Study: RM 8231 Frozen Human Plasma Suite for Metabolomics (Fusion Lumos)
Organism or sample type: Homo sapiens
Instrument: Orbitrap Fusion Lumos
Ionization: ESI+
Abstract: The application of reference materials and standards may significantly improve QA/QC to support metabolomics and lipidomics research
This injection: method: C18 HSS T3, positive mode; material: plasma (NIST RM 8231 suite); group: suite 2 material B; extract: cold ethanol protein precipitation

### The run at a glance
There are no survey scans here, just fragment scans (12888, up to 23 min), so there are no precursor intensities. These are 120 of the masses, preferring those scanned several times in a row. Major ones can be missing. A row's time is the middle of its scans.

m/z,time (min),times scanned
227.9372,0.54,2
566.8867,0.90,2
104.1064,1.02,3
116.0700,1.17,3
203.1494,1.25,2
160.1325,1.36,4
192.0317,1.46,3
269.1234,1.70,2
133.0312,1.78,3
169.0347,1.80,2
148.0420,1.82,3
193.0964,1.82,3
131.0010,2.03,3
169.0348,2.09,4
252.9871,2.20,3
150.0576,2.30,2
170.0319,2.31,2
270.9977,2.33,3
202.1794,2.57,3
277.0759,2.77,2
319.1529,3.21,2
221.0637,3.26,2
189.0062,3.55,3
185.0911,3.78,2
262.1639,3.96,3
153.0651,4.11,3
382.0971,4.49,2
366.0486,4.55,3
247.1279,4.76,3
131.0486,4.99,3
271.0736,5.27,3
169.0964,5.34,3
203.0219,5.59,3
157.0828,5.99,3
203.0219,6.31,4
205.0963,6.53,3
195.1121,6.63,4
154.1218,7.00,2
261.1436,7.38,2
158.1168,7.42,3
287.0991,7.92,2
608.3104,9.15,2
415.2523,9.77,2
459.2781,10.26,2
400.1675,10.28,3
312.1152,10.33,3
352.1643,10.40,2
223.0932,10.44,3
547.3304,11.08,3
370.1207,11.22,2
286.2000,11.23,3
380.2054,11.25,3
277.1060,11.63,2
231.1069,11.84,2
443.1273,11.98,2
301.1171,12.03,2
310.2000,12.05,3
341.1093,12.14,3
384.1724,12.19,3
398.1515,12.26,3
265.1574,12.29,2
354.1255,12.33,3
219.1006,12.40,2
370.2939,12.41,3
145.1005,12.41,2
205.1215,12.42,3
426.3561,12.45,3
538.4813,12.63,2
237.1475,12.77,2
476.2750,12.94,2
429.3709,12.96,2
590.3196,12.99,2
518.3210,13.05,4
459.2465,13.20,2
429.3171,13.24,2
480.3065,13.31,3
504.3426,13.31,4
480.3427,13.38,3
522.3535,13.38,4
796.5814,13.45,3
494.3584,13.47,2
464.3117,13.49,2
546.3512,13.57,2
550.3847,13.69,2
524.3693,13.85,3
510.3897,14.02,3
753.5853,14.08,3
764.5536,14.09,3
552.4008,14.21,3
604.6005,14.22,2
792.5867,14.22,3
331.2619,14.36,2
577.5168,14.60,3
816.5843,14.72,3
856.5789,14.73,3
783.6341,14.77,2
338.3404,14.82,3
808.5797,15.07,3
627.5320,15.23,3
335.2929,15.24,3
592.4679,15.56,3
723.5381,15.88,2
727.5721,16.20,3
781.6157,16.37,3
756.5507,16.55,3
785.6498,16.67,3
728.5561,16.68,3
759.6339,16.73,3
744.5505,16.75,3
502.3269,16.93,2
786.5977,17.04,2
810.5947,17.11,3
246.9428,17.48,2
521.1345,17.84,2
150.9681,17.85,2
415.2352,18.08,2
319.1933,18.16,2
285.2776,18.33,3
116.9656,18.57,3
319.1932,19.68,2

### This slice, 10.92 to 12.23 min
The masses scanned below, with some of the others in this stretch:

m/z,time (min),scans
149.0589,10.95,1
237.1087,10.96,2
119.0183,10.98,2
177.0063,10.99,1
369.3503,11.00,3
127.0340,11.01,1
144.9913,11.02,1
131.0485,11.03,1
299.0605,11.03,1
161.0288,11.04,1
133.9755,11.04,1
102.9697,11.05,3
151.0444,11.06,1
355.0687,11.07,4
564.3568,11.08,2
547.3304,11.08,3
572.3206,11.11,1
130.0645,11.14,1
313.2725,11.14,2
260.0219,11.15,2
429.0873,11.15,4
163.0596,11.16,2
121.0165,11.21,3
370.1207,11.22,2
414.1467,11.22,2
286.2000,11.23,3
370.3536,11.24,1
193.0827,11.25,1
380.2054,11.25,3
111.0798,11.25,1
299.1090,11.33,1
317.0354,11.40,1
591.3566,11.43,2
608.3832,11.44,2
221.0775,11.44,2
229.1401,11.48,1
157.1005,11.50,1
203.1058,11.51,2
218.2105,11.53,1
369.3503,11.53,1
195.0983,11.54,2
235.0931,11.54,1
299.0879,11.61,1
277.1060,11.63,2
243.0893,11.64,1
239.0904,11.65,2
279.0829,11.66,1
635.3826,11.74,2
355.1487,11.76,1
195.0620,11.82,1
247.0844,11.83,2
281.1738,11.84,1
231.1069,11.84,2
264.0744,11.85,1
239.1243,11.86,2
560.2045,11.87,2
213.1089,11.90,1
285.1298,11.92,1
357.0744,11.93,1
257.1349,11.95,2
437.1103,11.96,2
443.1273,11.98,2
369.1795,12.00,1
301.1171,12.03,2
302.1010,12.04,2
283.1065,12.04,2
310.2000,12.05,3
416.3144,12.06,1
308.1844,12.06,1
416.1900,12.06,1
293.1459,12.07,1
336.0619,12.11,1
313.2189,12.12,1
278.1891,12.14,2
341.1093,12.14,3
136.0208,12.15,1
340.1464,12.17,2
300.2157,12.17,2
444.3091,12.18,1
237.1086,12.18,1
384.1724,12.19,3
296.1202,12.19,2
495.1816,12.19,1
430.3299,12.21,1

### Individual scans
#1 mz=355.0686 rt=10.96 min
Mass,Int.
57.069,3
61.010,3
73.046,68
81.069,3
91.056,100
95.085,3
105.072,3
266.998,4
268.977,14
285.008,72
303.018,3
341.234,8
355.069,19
Reads as siloxane background ion. Estimated probability 0.95.

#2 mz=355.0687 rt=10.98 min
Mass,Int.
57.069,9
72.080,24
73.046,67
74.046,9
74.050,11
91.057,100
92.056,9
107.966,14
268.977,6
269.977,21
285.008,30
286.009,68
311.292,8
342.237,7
Reads as metal adduct ion. A better scan would help confirm this. Estimated probability 0.95.

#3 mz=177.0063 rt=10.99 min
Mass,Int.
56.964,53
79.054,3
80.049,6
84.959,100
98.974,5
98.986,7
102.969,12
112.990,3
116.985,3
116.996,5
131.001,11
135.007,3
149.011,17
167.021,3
Reads as calcium adduct ion (CaC4H9O5+). Estimated probability 0.90.

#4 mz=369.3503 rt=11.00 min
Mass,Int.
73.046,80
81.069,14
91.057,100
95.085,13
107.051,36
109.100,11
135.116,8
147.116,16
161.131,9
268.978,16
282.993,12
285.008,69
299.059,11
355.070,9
Ion formula C27H45+; adduct and structure open. A better scan would help confirm this. Some main peaks are unassigned, so the spectrum may be mixed.

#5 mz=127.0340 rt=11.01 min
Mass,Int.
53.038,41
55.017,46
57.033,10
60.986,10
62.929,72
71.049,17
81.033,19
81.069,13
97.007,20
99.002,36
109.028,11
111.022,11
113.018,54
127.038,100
Mass differences fit C2H4 to 99.002. Low-mass fragments fit 71.049 C4H7O+, 53.038 C4H5+. No formula scored well. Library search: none.

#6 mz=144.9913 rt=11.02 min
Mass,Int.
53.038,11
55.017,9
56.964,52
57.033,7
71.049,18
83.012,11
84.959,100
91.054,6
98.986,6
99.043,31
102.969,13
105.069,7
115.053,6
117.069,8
Low-mass fragments fit 83.012 C4H3O2+. No formula scored well. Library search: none.

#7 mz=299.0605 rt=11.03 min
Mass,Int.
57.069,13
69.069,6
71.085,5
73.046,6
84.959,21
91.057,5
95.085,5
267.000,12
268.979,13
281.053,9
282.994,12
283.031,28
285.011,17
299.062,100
Low-mass fragments fit 95.085 C7H11+, 71.085 C5H11+, 69.069 C5H9+, 57.069 C4H9+. No formula scored well. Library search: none.

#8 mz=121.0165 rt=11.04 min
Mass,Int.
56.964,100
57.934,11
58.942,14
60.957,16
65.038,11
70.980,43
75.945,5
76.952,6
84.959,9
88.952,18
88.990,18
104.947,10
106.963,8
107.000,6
Reads as calcium adduct ion (CaC2H9O3+). Estimated probability 0.84.

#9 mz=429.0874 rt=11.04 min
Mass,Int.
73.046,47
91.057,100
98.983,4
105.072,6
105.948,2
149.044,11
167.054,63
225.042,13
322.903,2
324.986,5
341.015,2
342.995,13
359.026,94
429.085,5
Reads as siloxane background ion. Estimated probability 0.95.

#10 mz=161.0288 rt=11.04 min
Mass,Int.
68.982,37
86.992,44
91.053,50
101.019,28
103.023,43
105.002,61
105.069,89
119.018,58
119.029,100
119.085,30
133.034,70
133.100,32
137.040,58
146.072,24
Mass differences fit CO to 133.034, C2H2O to 119.018. No formula scored well. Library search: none.

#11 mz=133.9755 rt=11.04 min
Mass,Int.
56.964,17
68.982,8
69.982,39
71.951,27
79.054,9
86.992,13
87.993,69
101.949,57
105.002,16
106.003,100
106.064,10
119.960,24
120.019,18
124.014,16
Mass differences fit CH4O to 101.949. No formula scored well. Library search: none.

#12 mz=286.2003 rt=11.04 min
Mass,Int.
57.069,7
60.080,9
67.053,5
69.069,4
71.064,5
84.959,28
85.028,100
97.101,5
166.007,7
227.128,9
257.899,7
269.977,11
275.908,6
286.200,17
Ion formula C15H28NO4+; adduct and structure open. Estimated probability 0.98. Class: Fatty Acyls. A better scan would help confirm this.

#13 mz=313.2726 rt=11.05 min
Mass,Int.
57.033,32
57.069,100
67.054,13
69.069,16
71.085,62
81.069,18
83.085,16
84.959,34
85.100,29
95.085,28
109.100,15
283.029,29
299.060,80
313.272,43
Fragment formulas: 85.100 C6H13+, 71.085 C5H11+, 57.069 C4H9+, 57.033 C3H5O+. A weak lead: MG 16:0, C19H38O4, [M+H-H2O]+. Estimated probability 0.63.

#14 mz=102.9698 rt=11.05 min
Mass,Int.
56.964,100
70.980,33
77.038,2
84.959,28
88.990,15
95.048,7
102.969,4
Reads as calcium adduct ion (CaCH3O3+). Estimated probability 0.91.

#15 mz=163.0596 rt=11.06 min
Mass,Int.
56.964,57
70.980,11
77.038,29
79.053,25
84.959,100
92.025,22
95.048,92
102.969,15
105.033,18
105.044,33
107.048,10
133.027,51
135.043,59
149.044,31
Ion formula probably C6H11O5+.

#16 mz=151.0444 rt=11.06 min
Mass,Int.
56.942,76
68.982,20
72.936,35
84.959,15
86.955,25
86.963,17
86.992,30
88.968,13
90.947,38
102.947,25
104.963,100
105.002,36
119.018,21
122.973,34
Mass differences fit CH4O to 119.018, C2H6O to 105.002. No formula scored well. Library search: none.

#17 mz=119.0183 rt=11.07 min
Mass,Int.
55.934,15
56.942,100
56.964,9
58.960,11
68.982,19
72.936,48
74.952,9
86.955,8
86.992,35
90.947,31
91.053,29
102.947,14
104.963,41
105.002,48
Reads as inorganic or metal-containing ion. Estimated probability 0.80.

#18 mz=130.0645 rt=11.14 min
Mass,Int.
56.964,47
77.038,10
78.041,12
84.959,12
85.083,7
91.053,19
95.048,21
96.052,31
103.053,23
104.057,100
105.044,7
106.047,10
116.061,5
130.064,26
Mass differences fit HCN to 103.053. Ion formula C9H8N+; adduct and structure open. A better scan would help confirm this. Some main peaks are unassigned, so the spectrum may be mixed.

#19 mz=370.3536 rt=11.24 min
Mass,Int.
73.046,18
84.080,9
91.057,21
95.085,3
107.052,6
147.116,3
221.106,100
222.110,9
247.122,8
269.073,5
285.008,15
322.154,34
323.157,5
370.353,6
Ion formula probably C27H45+. The selected precursor is its M+1 isotope peak.

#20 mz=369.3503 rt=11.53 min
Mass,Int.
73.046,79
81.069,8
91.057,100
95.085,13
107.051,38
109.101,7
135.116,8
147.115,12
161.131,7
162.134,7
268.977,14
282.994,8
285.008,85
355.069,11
Ion formula C27H45+; adduct and structure open. A better scan would help confirm this. Some main peaks are unassigned, so the spectrum may be mixed.

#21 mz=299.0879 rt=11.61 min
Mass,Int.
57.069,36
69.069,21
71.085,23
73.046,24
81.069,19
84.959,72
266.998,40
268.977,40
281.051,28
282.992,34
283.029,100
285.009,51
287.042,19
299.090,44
Ion formula probably C15H16NaO5+. This ion alone may not settle the call. Some main peaks are unassigned, so the spectrum may be mixed.

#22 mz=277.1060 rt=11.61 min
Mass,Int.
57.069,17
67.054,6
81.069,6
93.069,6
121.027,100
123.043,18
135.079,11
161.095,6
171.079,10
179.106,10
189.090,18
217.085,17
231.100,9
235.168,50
Mass differences fit C2H4O2 to 217.085. Assigned ions: 189.090 C12H13O2+, 123.043 C7H7O2+, 121.027 C7H5O2+, 57.069 C4H9+. Likely formula C15H16O5 ([M+H]+, ion C15H17O5+). Estimated probability 0.86.

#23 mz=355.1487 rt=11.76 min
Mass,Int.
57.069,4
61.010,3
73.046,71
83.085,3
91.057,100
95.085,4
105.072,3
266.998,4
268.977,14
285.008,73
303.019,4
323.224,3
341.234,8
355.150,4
Reads as siloxane background ion. Estimated probability 0.95.

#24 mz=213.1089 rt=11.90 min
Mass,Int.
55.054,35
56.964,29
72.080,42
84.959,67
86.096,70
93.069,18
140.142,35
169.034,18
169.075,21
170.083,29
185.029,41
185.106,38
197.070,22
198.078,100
Low-mass fragments fit 72.080 C4H10N+, 55.054 C4H7+. No formula scored well. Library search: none.

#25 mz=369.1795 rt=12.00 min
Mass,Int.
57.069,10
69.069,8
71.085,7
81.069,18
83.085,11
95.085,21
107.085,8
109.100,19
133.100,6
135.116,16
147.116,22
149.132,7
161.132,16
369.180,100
Tentative formulas, best first: C21H25N2O4+ 0.84. If right, neutral C21H24N2O4, [M+H]+. Assuming C21H25N2O4+: assigned ions: 147.116 C11H15+, 95.085 C7H11+. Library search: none.

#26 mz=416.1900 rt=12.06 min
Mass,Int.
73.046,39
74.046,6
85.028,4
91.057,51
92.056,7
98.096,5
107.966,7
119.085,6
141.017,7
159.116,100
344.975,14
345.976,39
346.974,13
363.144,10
Ion formula probably C19H30NO9+. This ion alone may not settle the call.

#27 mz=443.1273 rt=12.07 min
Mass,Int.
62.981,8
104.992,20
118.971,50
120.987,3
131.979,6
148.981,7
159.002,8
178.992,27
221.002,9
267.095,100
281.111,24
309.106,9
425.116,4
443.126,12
Mass differences fit C6H8O6 to 267.095. Tentative formulas, best first: C20H28O7PS+ 0.10. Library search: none.

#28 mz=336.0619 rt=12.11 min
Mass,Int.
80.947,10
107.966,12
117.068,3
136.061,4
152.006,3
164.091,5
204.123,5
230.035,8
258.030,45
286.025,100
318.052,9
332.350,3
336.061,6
Tentatively COC(=O)c1c(C)nc(CO)c(C(=O)O)c1-c1ccccc1Cl or a related isomer (C16H14ClNO5, [M+H]+). Estimated probability 0.51.
Structure candidates for C16H14ClNO5 [M+H]+, most likely first: COC(=O)c1c(C)nc(CO)c(C(=O)O)c1-c1ccccc1Cl: 0.41; other: 0.59

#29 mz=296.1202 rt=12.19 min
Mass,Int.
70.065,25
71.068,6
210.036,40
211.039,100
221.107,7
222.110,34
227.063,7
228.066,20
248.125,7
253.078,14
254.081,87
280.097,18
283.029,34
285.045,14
Fragments: 210.036 C13H8NS+, 70.065 C4H8N+. Ion formula C17H18N3S+; adduct and structure open. Some main peaks are unassigned, so the spectrum may be mixed.

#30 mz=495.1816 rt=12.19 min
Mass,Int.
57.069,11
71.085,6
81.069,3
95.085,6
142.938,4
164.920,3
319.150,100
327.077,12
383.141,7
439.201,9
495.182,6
Mass differences fit C6H8O6 to 319.150. Fragment formulas: 319.150 C16H24NaO5+, 95.085 C7H11+, 71.085 C5H11+, 57.069 C4H9+. Ion formula probably C22H32NaO11+. Estimated probability 0.80.

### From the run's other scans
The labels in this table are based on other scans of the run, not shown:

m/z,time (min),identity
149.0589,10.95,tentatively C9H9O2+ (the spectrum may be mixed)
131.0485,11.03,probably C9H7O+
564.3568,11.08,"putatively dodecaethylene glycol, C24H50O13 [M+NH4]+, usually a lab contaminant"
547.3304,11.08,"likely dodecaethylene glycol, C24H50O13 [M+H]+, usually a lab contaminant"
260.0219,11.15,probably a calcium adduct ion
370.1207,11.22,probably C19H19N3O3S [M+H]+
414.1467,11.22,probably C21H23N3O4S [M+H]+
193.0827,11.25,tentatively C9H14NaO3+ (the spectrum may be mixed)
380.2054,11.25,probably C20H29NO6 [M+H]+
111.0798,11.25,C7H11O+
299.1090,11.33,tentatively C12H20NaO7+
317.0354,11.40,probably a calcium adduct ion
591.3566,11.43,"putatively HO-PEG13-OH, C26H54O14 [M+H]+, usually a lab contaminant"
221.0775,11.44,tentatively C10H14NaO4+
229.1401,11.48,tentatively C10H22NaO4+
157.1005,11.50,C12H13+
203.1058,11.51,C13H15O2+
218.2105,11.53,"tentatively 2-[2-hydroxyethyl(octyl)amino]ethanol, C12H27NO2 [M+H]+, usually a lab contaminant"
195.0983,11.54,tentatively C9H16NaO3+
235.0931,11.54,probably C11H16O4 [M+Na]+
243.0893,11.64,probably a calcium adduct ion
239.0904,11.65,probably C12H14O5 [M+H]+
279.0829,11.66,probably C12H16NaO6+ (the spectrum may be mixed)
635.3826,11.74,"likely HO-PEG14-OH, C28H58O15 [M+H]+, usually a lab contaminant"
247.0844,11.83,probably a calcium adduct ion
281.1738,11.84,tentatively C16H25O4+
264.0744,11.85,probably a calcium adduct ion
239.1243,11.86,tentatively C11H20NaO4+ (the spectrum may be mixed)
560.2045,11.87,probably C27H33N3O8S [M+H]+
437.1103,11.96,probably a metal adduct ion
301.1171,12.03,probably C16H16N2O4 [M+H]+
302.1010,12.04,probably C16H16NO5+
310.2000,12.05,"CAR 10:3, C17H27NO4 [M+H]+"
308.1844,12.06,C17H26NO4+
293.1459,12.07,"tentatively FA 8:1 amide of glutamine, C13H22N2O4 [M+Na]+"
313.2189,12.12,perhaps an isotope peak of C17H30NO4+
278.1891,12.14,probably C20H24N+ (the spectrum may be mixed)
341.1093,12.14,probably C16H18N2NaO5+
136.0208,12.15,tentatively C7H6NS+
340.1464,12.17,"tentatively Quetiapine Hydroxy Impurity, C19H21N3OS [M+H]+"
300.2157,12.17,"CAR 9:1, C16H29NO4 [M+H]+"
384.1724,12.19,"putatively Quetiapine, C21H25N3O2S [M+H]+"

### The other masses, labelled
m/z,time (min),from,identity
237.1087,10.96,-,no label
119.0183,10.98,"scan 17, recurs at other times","probably an inorganic or metal-containing ion (perhaps background, or a peak's tail)"
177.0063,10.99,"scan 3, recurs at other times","probably a calcium adduct ion (perhaps background, or a peak's tail)"
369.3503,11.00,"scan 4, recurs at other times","probably C27H45+ (the spectrum may be mixed) (perhaps background, or a peak's tail)"
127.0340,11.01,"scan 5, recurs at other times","no label (perhaps background, or a peak's tail)"
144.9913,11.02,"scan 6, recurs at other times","no label (perhaps background, or a peak's tail)"
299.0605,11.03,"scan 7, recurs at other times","no label (perhaps background, or a peak's tail)"
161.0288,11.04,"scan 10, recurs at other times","no label (perhaps background, or a peak's tail)"
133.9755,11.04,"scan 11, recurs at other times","no label (perhaps background, or a peak's tail)"
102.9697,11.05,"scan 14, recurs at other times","probably a calcium adduct ion (perhaps background, or a peak's tail)"
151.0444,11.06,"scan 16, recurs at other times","no label (perhaps background, or a peak's tail)"
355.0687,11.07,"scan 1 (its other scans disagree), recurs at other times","probably a siloxane background ion (perhaps background, or a peak's tail)"
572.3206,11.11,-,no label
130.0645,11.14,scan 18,probably C9H8N+ (the spectrum may be mixed)
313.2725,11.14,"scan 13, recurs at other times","tentatively MG 16:0, C19H38O4 [M+H-H2O]+ (perhaps background, or a peak's tail)"
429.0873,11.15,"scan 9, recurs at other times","probably a siloxane background ion (perhaps background, or a peak's tail)"
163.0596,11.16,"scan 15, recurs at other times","tentatively C6H11O5+ (perhaps background, or a peak's tail)"
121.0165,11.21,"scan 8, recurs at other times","probably a calcium adduct ion (perhaps background, or a peak's tail)"
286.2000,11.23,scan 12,probably C15H28NO4+
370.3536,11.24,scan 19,perhaps an isotope peak of C27H45+
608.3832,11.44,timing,"probably [M+NH4]+ of the molecule that gives 591.3566 (putatively HO-PEG13-OH), usually a lab contaminant"
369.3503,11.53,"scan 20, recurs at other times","probably C27H45+ (the spectrum may be mixed) (perhaps background, or a peak's tail)"
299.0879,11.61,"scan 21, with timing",probably [M+Na]+ of the molecule that gives 277.1060 (C15H16O5)
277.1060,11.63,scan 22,probably C15H16O5 [M+H]+
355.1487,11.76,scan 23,probably a siloxane background ion
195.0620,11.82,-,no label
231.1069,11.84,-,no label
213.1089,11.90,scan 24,no label
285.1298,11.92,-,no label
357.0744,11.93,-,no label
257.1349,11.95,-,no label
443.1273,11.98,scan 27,no label
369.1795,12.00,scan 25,no label
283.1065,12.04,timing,probably [M+H-H2O]+ of the molecule that gives 301.1171 (C16H16N2O4)
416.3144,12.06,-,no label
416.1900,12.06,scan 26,tentatively C19H30NO9+
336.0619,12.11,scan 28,"tentatively COC(=O)c1c(C)nc(CO)c(C(=O)O)c1-c1ccccc1Cl or an isomer, C16H14ClNO5 [M+H]+"
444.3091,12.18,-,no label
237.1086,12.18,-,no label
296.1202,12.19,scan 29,probably C17H18N3S+ (the spectrum may be mixed)
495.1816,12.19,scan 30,tentatively C22H32NaO11+
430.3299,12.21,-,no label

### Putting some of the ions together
- At 11.43 min, 2 masses probably come from one molecule, putatively HO-PEG13-OH (C26H54O14), usually a lab contaminant: 591.3566 [M+H]+ and 608.3832 [M+NH4]+.
- At 11.63 min, 2 masses probably come from one molecule, C15H16O5: 277.1060 [M+H]+ and 299.0879 [M+Na]+.
- At 12.03 min, 2 masses probably come from one molecule, C16H16N2O4: 301.1171 [M+H]+ and 283.1065 [M+H-H2O]+.